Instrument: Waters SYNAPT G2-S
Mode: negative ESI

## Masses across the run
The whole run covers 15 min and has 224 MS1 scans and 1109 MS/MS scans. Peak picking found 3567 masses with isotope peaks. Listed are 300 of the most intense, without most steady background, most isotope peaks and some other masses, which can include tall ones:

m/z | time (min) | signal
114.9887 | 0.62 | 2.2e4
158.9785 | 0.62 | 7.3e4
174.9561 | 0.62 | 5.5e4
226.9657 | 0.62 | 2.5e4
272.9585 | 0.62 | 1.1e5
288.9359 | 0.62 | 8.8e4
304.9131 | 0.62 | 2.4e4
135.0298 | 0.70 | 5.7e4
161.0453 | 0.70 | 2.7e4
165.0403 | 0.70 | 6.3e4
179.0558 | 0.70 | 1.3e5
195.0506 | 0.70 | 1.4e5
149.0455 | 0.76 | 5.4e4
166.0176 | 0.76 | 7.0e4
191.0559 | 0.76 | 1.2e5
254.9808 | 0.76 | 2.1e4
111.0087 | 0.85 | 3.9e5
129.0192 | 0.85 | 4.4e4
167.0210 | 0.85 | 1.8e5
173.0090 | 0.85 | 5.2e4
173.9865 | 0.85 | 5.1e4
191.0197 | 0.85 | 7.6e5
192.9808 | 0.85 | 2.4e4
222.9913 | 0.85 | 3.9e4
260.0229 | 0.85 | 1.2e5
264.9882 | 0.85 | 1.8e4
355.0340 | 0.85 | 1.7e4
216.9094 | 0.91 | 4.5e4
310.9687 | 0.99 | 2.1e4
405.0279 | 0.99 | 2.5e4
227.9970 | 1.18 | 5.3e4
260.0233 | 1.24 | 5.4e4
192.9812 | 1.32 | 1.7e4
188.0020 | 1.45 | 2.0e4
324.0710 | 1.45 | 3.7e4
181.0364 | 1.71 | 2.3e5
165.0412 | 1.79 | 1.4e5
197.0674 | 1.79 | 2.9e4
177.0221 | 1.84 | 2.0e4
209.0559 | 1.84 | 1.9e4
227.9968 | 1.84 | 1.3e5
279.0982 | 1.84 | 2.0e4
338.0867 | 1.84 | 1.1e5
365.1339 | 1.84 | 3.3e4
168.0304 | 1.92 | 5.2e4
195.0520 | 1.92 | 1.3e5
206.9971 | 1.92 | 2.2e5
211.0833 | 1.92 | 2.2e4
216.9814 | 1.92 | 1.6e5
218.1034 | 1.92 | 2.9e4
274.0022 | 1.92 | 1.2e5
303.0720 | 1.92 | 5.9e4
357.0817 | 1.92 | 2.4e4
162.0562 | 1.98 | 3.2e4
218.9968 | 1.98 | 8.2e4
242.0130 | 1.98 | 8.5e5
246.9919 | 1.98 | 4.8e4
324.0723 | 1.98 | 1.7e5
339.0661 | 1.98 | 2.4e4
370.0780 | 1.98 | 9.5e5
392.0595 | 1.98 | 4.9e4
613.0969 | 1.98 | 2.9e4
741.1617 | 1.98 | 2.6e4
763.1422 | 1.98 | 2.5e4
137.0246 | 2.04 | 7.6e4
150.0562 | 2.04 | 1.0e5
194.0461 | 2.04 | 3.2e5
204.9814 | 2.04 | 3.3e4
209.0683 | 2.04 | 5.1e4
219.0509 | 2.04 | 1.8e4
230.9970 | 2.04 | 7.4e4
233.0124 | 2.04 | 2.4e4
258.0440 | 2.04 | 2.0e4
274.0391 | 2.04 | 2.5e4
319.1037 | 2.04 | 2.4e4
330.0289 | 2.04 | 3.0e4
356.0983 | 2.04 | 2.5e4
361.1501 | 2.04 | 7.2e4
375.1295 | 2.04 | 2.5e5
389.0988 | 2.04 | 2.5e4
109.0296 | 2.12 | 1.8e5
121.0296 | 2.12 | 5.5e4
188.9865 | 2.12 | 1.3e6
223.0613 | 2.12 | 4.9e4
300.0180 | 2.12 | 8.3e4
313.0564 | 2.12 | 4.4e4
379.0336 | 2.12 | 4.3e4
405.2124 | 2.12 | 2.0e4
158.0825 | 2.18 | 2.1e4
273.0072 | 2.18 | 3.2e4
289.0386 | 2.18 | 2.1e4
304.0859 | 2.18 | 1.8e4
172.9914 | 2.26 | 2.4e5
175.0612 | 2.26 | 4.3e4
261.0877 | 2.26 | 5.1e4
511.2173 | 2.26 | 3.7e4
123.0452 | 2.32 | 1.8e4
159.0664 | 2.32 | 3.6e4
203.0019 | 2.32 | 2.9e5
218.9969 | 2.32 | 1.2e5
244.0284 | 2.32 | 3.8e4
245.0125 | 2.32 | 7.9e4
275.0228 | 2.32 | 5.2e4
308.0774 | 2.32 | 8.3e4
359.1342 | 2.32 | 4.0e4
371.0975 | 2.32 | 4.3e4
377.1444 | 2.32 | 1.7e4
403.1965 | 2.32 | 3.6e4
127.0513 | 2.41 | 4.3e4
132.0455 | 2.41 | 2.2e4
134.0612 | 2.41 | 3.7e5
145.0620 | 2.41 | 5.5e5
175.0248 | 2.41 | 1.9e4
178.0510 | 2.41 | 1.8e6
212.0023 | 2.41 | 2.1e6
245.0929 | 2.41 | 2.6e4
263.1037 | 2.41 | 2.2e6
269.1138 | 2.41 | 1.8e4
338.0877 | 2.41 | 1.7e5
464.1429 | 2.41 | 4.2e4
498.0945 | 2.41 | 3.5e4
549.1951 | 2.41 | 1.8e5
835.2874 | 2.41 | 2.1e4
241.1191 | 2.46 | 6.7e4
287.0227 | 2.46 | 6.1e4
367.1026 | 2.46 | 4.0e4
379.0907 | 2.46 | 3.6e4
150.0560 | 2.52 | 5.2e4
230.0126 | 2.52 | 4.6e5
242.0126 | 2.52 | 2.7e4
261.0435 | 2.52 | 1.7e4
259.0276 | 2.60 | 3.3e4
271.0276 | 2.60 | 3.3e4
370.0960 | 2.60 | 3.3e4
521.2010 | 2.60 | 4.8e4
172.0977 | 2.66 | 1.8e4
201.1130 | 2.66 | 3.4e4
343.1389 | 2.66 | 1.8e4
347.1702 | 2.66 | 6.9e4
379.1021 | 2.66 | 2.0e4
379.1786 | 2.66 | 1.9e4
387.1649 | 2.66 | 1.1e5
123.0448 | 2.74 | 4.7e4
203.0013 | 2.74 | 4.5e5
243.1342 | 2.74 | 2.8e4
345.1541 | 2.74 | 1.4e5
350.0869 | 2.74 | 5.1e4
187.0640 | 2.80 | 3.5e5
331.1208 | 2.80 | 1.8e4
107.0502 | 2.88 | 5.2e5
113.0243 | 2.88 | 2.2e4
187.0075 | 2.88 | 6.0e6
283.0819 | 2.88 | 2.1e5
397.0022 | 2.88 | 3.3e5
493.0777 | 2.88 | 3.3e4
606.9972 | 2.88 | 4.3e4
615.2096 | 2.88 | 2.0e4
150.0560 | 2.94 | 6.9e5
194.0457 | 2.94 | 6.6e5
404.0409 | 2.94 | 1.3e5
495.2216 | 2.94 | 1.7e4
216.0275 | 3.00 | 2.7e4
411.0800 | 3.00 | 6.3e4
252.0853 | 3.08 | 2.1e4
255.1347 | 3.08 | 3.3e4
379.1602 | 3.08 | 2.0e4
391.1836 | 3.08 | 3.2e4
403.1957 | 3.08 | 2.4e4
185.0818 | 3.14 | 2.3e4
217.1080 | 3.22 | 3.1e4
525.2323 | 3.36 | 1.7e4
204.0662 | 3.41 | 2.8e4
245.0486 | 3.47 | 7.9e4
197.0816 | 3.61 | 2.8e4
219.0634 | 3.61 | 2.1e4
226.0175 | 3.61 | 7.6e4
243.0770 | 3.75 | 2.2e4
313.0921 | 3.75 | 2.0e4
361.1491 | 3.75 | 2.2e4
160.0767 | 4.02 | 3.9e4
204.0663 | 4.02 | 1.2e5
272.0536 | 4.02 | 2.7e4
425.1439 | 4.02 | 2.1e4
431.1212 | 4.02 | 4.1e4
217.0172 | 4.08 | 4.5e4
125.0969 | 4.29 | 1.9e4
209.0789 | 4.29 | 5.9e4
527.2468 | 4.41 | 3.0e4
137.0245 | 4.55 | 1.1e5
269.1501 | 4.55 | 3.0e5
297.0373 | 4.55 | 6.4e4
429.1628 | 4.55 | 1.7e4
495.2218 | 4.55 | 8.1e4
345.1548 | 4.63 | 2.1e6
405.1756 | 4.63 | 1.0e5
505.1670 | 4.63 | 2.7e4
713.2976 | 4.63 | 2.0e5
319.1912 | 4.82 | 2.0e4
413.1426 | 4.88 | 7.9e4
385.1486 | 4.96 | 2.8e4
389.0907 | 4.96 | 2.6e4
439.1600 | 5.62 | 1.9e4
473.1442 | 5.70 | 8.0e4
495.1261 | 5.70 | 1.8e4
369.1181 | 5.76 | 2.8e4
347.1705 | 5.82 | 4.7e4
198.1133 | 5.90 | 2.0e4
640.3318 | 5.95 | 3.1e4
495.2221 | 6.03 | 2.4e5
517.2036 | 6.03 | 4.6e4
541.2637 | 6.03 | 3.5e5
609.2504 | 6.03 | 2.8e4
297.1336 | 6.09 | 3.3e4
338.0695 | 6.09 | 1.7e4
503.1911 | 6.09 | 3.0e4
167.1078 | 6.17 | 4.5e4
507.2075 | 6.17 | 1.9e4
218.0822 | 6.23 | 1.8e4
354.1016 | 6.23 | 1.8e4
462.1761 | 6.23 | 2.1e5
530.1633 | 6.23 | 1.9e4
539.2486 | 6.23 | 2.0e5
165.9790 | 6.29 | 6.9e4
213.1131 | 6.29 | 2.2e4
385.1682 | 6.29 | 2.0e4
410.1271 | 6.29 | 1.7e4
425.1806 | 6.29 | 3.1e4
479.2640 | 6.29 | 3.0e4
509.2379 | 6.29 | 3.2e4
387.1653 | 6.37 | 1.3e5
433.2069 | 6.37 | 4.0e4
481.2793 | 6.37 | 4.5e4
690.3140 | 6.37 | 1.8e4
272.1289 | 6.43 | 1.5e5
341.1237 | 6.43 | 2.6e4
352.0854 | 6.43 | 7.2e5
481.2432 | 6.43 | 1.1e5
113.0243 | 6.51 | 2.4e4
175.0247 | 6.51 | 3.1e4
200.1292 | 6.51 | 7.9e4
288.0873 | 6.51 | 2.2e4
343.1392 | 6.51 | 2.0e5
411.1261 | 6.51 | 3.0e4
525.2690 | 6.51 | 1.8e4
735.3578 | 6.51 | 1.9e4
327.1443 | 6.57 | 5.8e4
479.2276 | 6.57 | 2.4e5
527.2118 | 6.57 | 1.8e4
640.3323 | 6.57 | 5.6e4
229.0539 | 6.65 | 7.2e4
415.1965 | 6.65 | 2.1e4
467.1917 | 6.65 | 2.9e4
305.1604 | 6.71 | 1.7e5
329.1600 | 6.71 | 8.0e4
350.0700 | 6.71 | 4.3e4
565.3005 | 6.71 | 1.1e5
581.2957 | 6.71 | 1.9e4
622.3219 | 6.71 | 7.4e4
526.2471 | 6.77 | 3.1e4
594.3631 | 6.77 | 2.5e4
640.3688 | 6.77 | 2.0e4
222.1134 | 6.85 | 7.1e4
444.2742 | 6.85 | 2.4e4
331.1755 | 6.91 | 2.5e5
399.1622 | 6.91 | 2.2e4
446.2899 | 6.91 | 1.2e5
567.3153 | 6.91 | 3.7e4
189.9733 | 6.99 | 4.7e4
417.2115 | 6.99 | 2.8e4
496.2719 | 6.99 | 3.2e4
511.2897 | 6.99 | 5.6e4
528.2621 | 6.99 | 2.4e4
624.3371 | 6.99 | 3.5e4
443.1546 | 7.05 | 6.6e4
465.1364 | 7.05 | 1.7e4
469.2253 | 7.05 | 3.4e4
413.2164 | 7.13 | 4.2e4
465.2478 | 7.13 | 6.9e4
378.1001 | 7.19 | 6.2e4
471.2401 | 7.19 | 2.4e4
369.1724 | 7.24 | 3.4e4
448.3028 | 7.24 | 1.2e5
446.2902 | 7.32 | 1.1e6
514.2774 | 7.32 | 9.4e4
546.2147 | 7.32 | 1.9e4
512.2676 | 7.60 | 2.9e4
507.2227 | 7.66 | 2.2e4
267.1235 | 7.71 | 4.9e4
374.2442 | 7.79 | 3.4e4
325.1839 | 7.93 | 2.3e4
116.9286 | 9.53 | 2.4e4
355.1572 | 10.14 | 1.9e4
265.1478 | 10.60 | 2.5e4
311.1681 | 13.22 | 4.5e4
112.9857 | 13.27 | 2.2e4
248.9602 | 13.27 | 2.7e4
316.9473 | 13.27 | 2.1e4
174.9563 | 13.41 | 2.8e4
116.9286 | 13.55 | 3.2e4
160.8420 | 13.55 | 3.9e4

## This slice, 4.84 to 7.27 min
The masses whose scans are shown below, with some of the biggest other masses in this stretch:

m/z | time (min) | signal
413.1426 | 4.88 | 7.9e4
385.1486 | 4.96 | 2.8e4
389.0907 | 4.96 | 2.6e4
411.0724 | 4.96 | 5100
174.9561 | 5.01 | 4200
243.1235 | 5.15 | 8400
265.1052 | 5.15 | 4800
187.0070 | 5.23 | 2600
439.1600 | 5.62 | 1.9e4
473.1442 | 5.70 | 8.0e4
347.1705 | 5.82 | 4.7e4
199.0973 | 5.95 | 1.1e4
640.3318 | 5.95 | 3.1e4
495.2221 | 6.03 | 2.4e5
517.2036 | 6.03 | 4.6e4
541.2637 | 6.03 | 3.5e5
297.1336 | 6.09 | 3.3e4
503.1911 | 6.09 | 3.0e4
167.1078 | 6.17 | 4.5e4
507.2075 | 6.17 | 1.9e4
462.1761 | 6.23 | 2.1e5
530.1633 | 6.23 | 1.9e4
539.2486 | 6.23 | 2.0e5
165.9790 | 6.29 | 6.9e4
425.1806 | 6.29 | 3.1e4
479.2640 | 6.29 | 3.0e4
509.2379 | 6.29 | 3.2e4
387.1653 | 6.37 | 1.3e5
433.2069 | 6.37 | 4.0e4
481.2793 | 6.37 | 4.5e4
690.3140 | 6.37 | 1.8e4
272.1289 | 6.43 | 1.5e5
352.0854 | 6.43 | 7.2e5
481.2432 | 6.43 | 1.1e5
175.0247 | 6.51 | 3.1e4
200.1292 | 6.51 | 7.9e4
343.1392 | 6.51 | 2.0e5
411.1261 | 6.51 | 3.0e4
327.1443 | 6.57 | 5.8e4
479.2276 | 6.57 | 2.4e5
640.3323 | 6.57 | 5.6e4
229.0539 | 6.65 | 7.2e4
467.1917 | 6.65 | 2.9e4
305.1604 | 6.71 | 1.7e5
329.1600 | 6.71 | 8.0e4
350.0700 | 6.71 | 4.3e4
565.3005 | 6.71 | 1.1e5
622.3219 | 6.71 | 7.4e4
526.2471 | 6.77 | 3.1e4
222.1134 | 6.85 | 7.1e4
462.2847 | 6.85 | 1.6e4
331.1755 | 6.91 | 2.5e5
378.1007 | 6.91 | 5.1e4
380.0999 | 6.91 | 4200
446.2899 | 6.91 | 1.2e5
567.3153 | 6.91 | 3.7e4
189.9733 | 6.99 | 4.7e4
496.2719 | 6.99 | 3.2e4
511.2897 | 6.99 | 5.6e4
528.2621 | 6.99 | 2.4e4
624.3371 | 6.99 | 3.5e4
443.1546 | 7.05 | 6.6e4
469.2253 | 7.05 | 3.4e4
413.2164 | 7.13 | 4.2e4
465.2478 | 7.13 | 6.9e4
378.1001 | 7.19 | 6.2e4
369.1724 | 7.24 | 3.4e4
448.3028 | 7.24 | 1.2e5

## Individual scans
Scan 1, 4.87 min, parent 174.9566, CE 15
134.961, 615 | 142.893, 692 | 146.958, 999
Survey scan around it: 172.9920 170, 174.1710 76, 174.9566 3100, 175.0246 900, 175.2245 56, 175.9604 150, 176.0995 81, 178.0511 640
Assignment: Best ion formula, uncertain: CH5O6P2-. Much of the strong signal is not assigned to this ion.

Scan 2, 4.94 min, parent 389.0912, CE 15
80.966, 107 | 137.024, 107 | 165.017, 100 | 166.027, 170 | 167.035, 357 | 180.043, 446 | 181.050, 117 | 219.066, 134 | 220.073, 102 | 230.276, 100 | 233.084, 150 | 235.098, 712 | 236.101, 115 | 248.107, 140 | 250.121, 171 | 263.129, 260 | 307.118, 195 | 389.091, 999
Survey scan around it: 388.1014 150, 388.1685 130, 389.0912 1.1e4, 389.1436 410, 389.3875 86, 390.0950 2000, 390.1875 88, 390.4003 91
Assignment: Best ion formula, uncertain: C16H21O9S-.
Annotated peaks: 389.091 precursor; 307.118 C16H19O6- (loss of H2O3S); 263.129 C15H19O4-; 235.098 C13H15O4-; 219.066 C12H11O4-; 181.050 C9H9O4-; 167.035 C8H7O4-; 137.024 C7H5O3-; 80.966 HO3S-

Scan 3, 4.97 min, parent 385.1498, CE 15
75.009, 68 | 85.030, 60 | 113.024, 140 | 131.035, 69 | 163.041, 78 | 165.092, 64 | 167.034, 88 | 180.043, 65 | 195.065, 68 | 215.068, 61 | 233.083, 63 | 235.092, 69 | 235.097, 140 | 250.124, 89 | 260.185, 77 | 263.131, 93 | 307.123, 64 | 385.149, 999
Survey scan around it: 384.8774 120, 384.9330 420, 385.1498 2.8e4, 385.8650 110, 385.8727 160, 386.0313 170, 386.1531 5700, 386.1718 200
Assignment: Likely formula C19H28O6S ([M-H]-, ion C19H27O6S-). The selected precursor is its M+2 isotope peak.

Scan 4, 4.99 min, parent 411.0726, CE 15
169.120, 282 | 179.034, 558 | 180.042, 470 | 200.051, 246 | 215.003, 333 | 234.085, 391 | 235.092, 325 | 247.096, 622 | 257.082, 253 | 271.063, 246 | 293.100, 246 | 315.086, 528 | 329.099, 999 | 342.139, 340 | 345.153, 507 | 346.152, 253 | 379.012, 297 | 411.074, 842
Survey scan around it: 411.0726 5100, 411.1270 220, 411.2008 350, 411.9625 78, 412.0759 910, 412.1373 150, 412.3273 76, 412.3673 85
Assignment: Best ion formula, uncertain: C16H20NaO9S-. Another ion of the same compound would help confirm this.
Annotated peaks: 411.074 precursor; 329.099 C16H18NaO6- (loss of H2O3S); 293.100 C13H18NaO6-; 215.003 C8H7O5S-

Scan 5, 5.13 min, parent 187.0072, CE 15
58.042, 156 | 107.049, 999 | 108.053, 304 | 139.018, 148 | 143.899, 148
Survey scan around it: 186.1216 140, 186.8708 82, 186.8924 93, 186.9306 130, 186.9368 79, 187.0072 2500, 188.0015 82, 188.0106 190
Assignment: Likely formula C7H8O4S ([M-H]-, ion C7H7O4S-).
Annotated peaks: 107.049 C7H7O- (loss of SO3)
Ranked candidates for C7H8O4S [M-H]-: p-Cresol sulfate, Cc1ccc(OS(=O)(=O)O)cc1 (0.12); (3-methylphenyl) hydrogen sulfate, Cc1cccc(OS(=O)(=O)O)c1 (0.10); o-cresol sulfate, Cc1ccccc1OS(=O)(=O)O (0.07); something else (0.71)

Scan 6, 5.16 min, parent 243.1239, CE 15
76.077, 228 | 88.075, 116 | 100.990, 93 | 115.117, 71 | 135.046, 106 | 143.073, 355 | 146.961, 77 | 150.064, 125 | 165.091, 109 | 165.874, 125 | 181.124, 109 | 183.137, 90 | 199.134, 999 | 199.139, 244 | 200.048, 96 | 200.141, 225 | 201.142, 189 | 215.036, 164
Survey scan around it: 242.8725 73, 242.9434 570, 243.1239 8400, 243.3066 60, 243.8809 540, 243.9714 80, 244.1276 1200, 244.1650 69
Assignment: The ion is C12H19O5-.
Annotated peaks: 199.134 C11H19O3- (loss of CO2); 181.124 C11H17O2- (loss of CH2O3); 165.091 C10H13O2- (loss of C2H6O3); 143.073 C7H11O3-

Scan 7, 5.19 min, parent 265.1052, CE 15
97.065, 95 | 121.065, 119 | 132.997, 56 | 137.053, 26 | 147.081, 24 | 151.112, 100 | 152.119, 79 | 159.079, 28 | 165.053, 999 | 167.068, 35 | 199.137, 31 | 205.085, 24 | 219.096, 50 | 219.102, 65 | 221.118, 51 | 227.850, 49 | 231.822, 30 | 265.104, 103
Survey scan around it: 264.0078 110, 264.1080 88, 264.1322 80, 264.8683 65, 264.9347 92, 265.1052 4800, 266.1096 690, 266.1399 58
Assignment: The ion is C12H18NaO5-. Another ion of the same compound would help confirm this.
Annotated peaks: 265.104 precursor; 219.102 C11H16NaO3- (loss of CH2O2); 165.053 C7H10NaO3-; 121.065 C8H9O-; 97.065 C6H9O-

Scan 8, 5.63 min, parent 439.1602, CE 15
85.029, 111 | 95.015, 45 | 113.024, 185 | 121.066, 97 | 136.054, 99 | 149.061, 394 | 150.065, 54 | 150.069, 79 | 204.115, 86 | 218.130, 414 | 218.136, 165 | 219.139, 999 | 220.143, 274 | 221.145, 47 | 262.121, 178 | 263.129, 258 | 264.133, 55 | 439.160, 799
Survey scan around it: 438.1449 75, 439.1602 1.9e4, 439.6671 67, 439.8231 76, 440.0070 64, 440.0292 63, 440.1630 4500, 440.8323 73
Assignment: Likely formula C21H28O10 ([M-H]-, ion C21H27O10-).
Annotated peaks: 439.160 precursor; 263.129 C15H19O4-; 219.139 C14H19O2-; 149.061 C9H9O2-; 121.066 C8H9O-; 113.024 C5H5O3-; 95.015 C5H3O2-; 85.029 C4H5O2-
Ranked candidates for C21H28O10 [M-H]-: gamma-CEHC glucuronide, Cc1c(OC2OC(C(=O)O)C(O)C(O)C2O)cc2c(c1C)OC(C)(CCC(=O)O)CC2 (0.44); something else (0.56)

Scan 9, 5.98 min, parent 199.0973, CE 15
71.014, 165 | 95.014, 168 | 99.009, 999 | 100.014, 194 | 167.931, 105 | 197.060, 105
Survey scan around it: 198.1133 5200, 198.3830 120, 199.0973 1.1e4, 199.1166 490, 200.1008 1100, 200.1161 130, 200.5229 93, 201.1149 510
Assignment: Likely formula C10H16O4 ([M-H]-, ion C10H15O4-).
Annotated peaks: 99.009 C4H3O3-; 95.014 C5H3O2-; 71.014 C3H3O2-
Ranked candidates for C10H16O4 [M-H]-: 4-hex-5-enoxy-4-oxobutanoic acid, C=CCCCCOC(=O)CCC(=O)O (in silico) (0.10); 4-cyclohexyloxy-4-oxobutanoic acid, O=C(O)CCC(=O)OC1CCCCC1 (0.04); something else (0.86)

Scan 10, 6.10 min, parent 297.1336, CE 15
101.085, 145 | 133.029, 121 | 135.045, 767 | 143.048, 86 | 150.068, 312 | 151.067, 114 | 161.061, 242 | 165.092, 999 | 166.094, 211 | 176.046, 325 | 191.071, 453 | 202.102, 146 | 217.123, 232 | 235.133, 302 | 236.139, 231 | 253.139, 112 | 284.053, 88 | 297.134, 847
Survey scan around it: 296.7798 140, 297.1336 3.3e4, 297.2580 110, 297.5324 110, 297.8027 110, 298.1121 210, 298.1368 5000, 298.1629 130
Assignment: Likely formula C15H22O6 ([M-H]-, ion C15H21O6-).
Annotated peaks: 297.134 precursor; 235.133 C14H19O3- (loss of CH2O3); 217.123 C14H17O2- (loss of CH4O4); 191.071 C11H11O3-; 165.092 C10H13O2-; 161.061 C10H9O2-; 135.045 C8H7O2-; 133.029 C8H5O2-

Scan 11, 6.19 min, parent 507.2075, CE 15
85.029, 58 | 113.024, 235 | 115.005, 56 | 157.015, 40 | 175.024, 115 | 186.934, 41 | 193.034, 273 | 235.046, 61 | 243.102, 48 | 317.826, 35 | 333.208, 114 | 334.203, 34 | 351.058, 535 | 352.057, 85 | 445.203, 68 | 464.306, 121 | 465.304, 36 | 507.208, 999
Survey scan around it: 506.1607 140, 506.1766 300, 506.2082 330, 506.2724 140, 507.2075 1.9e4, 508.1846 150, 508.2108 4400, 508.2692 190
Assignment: Likely formula C22H36O13 ([M-H]-, ion C22H35O13-).
Annotated peaks: 507.208 precursor; 351.058 C12H15O12-; 333.208 C20H29O4-; 243.102 C15H15O3-; 235.046 C8H11O8-; 193.034 C6H9O7-; 175.024 C6H7O6-; 157.015 C6H5O5-; 115.005 C4H3O4-; 113.024 C5H5O3-; 85.029 C4H5O2-

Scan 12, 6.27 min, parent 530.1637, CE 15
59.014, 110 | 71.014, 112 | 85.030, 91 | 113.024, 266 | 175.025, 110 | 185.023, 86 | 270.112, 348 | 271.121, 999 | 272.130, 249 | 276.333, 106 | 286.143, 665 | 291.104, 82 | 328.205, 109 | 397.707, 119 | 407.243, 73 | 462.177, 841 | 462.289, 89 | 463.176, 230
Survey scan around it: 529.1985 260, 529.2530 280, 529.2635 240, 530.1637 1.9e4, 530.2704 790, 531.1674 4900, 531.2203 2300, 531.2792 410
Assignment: Best ion formula, uncertain: C24H29NNaO11-. Another ion of the same compound would help confirm this.
Annotated peaks: 272.130 C16H18NO3-; 185.023 C9H6NaO3-; 175.025 C6H7O6-; 113.024 C5H5O3-; 85.030 C4H5O2-; 71.014 C3H3O2-; 59.014 C2H3O2-

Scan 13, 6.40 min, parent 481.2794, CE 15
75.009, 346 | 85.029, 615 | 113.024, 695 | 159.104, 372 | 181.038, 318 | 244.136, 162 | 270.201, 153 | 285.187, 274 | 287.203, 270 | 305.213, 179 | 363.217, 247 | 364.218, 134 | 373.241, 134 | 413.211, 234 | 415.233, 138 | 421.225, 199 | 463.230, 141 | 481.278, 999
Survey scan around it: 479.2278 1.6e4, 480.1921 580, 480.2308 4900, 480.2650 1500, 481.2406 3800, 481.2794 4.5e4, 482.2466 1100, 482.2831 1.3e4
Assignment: Best ion formula, uncertain: C26H41O8-.
Annotated peaks: 481.278 precursor; 421.225 C23H33O7- (loss of C3H8O); 415.233 C21H35O8- (loss of C5H6); 373.241 C23H33O4-; 363.217 C21H31O5-; 305.213 C19H29O3-; 287.203 C19H27O2-; 285.187 C19H25O2-; 159.104 C8H15O3-; 113.024 C5H5O3-; 85.029 C4H5O2-; 75.009 C2H3O3-

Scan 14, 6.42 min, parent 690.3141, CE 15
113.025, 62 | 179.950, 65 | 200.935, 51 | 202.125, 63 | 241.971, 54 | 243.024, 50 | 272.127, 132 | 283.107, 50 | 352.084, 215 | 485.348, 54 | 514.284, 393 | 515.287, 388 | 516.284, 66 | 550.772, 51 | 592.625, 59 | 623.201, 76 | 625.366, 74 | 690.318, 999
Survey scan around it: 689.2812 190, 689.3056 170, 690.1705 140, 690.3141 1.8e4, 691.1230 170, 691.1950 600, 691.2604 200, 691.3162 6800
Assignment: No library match. No confident formula. Losses from the precursor: C6H8O6 to 514.284.

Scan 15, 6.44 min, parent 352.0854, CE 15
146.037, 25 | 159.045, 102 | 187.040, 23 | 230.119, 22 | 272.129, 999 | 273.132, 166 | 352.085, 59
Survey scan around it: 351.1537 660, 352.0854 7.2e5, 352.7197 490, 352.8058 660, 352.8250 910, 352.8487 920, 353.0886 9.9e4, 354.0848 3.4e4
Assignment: Likely formula C16H19NO6S ([M-H]-, ion C16H18NO6S-).
Annotated peaks: 352.085 precursor; 272.129 C16H18NO3- (loss of SO3); 159.045 C10H7O2-

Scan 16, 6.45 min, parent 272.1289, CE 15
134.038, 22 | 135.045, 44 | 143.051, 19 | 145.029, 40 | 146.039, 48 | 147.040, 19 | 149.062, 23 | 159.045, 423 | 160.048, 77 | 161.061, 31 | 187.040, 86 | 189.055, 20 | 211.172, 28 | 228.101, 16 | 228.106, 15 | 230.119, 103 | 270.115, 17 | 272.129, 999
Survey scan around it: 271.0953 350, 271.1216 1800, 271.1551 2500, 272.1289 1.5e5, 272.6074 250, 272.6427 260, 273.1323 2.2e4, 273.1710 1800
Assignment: Appears at about the same time as scan 15, whose fragments include this mass, so it may be a piece formed before the scan. Without that clue: The ion is C16H18NO3-.
Annotated peaks: 272.129 precursor; 230.119 C14H16NO2- (loss of C2H2O); 189.055 C11H9O3- (loss of C5H9N); 187.040 C11H7O3- (loss of C5H11N); 161.061 C10H9O2-; 159.045 C10H7O2-; 149.062 C9H9O2-; 145.029 C9H5O2-; 143.051 C10H7O-; 135.045 C8H7O2-

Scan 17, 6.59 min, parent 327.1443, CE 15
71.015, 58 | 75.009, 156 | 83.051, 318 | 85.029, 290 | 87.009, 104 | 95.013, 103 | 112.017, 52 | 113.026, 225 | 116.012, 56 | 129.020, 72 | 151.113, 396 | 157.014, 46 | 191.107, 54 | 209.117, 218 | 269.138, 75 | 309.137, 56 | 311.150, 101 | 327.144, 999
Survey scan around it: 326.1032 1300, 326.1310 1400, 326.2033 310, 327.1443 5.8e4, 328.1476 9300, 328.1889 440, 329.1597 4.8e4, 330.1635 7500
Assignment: Likely formula C16H24O7 ([M-H]-, ion C16H23O7-).
Annotated peaks: 327.144 precursor; 309.137 C16H21O6- (loss of H2O); 269.138 C14H21O5- (loss of C2H2O2); 209.117 C12H17O3-; 191.107 C12H15O2-; 157.014 C6H5O5-; 151.113 C10H15O-; 129.020 C5H5O4-; 113.026 C5H5O3-; 95.013 C5H3O2-; 87.009 C3H3O3-; 85.029 C4H5O2-; 83.051 C5H7O-; 75.009 C2H3O3-; 71.015 C3H3O2-

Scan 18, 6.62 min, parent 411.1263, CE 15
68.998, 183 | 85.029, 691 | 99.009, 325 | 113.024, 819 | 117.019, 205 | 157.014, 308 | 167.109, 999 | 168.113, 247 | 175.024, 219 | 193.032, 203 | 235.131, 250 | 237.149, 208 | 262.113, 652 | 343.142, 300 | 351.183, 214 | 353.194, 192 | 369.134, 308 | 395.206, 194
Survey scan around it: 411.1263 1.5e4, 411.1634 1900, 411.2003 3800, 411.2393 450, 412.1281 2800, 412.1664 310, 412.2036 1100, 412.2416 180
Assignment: Likely formula C16H24O8 ([M-H+HCOONa]-, ion C17H24NaO10-). Another ion of the same compound would help confirm this.
Annotated peaks: 343.142 C16H23O8- (loss of CHNaO2); 235.131 C12H20NaO3-; 193.032 C4H10NaO7-; 167.109 C10H15O2-; 157.014 C6H5O5-; 117.019 C4H5O4-; 113.024 C5H5O3-; 99.009 C4H3O3-; 85.029 C4H5O2-; 68.998 C3HO2-

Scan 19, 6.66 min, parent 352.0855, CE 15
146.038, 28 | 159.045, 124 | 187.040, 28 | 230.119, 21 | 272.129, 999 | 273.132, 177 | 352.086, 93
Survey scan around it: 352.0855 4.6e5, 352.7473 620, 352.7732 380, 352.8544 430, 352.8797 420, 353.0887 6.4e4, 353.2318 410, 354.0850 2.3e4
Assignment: Likely formula C16H19NO6S ([M-H]-, ion C16H18NO6S-).
Annotated peaks: 352.086 precursor; 272.129 C16H18NO3- (loss of SO3); 159.045 C10H7O2-

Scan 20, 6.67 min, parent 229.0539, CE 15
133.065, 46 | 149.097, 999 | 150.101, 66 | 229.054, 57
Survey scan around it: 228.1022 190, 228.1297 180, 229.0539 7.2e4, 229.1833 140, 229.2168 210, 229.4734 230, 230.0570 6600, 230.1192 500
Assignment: The ion is C10H13O4S-. Likely class: Organic sulfuric acids and derivatives.
Annotated peaks: 229.054 precursor; 149.097 C10H13O- (loss of SO3); 133.065 C9H9O- (loss of CH4O3S)

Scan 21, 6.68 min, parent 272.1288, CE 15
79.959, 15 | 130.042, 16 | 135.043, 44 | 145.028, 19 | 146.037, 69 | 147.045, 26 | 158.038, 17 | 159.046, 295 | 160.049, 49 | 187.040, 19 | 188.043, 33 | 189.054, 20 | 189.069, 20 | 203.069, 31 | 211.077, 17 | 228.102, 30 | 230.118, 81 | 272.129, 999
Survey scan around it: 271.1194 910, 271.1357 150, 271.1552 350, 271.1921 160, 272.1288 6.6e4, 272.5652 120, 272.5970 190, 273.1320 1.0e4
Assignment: This mass peaks at the same time as that of scan 15, which has this ion among its fragments, so it may be a piece broken off in the ion source. Without that clue: The ion is C16H18NO3-.
Annotated peaks: 272.129 precursor; 230.118 C14H16NO2- (loss of C2H2O); 228.102 C14H14NO2- (loss of C2H4O); 211.077 C14H11O2- (loss of C2H7NO); 187.040 C11H7O3- (loss of C5H11N); 159.046 C10H7O2-; 147.045 C9H7O2-

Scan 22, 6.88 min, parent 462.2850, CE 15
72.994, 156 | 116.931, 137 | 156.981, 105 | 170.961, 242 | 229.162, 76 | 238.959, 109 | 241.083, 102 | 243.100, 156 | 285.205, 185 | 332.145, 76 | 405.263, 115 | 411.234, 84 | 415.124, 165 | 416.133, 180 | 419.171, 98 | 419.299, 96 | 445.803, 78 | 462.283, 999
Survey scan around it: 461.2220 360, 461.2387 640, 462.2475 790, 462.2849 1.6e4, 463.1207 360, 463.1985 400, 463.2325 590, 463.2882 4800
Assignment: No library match. No confident formula.

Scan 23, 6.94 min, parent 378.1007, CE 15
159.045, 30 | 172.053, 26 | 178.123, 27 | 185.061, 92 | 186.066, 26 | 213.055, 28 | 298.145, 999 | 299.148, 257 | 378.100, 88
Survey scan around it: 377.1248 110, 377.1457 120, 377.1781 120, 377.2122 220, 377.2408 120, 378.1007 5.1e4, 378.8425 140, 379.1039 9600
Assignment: Likely formula C18H21NO6S ([M-H]-, ion C18H20NO6S-).
Annotated peaks: 378.100 precursor; 298.145 C18H20NO3- (loss of SO3); 185.061 C12H9O2-

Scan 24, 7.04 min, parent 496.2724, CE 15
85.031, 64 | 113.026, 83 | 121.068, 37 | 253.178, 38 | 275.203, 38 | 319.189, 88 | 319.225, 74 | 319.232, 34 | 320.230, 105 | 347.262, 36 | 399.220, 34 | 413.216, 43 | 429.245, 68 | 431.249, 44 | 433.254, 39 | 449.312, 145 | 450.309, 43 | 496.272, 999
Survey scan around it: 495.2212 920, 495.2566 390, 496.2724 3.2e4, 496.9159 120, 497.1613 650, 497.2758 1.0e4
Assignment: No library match. No confident formula.

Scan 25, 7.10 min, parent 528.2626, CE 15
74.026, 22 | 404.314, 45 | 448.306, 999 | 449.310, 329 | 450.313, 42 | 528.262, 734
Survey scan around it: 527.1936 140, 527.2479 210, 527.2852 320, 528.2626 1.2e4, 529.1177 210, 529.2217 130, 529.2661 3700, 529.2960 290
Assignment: Likely formula C26H43NO8S ([M-H]-, ion C26H42NO8S-). Likely class: Steroids and steroid derivatives.
Annotated peaks: 528.262 precursor; 448.306 C26H42NO5- (loss of SO3); 404.314 C25H42NO3-
Ranked candidates for C26H43NO8S [M-H]-: CC(CCC(=O)NCC(=O)O)C1CCC2C3C(O)CC4CC(OS(=O)(=O)O)CCC4(C)C3CCC12C (0.16); something else (0.84)

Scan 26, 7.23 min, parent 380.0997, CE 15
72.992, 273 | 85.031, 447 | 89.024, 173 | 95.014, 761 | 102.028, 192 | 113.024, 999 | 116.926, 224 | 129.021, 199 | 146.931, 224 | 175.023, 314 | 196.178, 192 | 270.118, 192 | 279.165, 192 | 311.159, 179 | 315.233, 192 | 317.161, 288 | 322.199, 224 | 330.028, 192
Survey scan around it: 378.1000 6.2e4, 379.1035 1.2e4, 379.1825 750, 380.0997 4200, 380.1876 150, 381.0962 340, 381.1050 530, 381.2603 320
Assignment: Best ion formula, uncertain: C18H20NO6S-. The selected precursor is its M+2 isotope peak.

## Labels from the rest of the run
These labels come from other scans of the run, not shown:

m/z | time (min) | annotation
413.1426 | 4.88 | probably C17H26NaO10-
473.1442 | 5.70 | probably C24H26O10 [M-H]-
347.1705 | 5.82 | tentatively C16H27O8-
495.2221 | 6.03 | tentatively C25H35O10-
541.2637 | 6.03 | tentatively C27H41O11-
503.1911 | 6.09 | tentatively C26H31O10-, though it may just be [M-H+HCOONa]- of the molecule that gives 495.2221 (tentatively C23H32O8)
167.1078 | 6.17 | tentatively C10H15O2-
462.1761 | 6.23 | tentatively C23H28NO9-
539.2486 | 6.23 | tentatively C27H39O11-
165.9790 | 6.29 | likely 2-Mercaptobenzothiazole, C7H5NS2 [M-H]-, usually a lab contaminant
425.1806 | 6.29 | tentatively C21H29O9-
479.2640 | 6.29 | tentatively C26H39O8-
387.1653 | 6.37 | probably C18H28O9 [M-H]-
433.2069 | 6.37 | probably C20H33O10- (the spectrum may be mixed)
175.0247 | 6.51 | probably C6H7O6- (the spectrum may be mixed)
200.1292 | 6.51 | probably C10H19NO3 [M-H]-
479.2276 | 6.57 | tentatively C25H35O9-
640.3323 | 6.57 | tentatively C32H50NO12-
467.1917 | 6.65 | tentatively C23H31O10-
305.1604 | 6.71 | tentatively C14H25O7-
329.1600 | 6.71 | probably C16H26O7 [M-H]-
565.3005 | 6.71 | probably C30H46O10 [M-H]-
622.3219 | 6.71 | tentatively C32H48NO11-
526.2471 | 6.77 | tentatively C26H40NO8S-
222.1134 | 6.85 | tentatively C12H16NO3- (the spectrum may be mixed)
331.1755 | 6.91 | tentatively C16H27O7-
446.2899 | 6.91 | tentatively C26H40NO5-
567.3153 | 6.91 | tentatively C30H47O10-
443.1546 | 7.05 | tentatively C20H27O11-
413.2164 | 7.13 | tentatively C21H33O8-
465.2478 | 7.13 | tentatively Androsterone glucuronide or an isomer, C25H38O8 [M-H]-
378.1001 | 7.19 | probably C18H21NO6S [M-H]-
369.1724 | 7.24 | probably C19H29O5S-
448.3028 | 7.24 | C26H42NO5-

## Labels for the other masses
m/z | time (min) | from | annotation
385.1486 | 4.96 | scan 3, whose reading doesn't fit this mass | not assigned
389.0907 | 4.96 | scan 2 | tentatively C16H21O9S-
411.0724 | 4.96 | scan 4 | tentatively C16H20NaO9S-
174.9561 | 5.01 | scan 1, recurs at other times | tentatively CH5O6P2- (the spectrum may be mixed) (perhaps background, or a peak's tail)
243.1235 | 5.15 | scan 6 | C12H19O5-
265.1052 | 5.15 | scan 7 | probably C12H18NaO5-
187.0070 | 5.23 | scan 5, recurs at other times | probably C7H8O4S [M-H]- (perhaps background, or a peak's tail)
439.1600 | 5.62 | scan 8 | probably C21H28O10 [M-H]-
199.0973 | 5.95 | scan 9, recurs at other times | probably C10H16O4 [M-H]- (perhaps background, or a peak's tail)
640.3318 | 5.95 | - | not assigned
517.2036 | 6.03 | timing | probably [M-H+CH3COONa]- of the molecule that gives 495.2221 (tentatively C23H32O8)
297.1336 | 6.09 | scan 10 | probably C15H22O6 [M-H]-
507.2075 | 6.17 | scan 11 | probably C22H36O13 [M-H]-
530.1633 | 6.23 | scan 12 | tentatively C24H29NNaO11-
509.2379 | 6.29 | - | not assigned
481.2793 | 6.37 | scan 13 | tentatively C26H41O8-
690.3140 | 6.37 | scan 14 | not assigned
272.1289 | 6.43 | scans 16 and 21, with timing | C16H18NO3-, probably an in-source fragment of the molecule that gives 352.0854 (C16H19NO6S)
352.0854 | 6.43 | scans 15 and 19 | probably C16H19NO6S [M-H]-
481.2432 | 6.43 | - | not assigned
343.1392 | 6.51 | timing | probably [M-H]- of the molecule that gives 411.1261 (C16H24O8)
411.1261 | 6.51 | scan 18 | probably C16H24O8 [M-H+HCOONa]-
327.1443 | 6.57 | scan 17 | probably C16H24O7 [M-H]-
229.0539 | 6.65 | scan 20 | C10H13O4S-
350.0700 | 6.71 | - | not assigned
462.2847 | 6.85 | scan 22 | not assigned
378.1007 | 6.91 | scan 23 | probably C18H21NO6S [M-H]-
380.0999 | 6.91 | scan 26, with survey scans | probably an isotope peak of 378.1007
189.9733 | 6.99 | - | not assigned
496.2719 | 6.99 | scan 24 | not assigned
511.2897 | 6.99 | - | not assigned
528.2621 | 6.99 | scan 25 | probably C26H43NO8S [M-H]-
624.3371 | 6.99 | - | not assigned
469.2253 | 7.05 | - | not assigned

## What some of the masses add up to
- At 6.03 min, 2 masses probably come from one molecule, C23H32O8: 495.2221 [M+CH3COO]- and 517.2036 [M-H+CH3COONa]-.
- At 6.43 min, 2 masses probably come from one molecule, C16H19NO6S: 352.0854 [M-H]- and 272.1289 fragment.
- At 6.51 min, 2 masses probably come from one molecule, C16H24O8: 411.1261 [M-H+HCOONa]- and 343.1392 [M-H]-.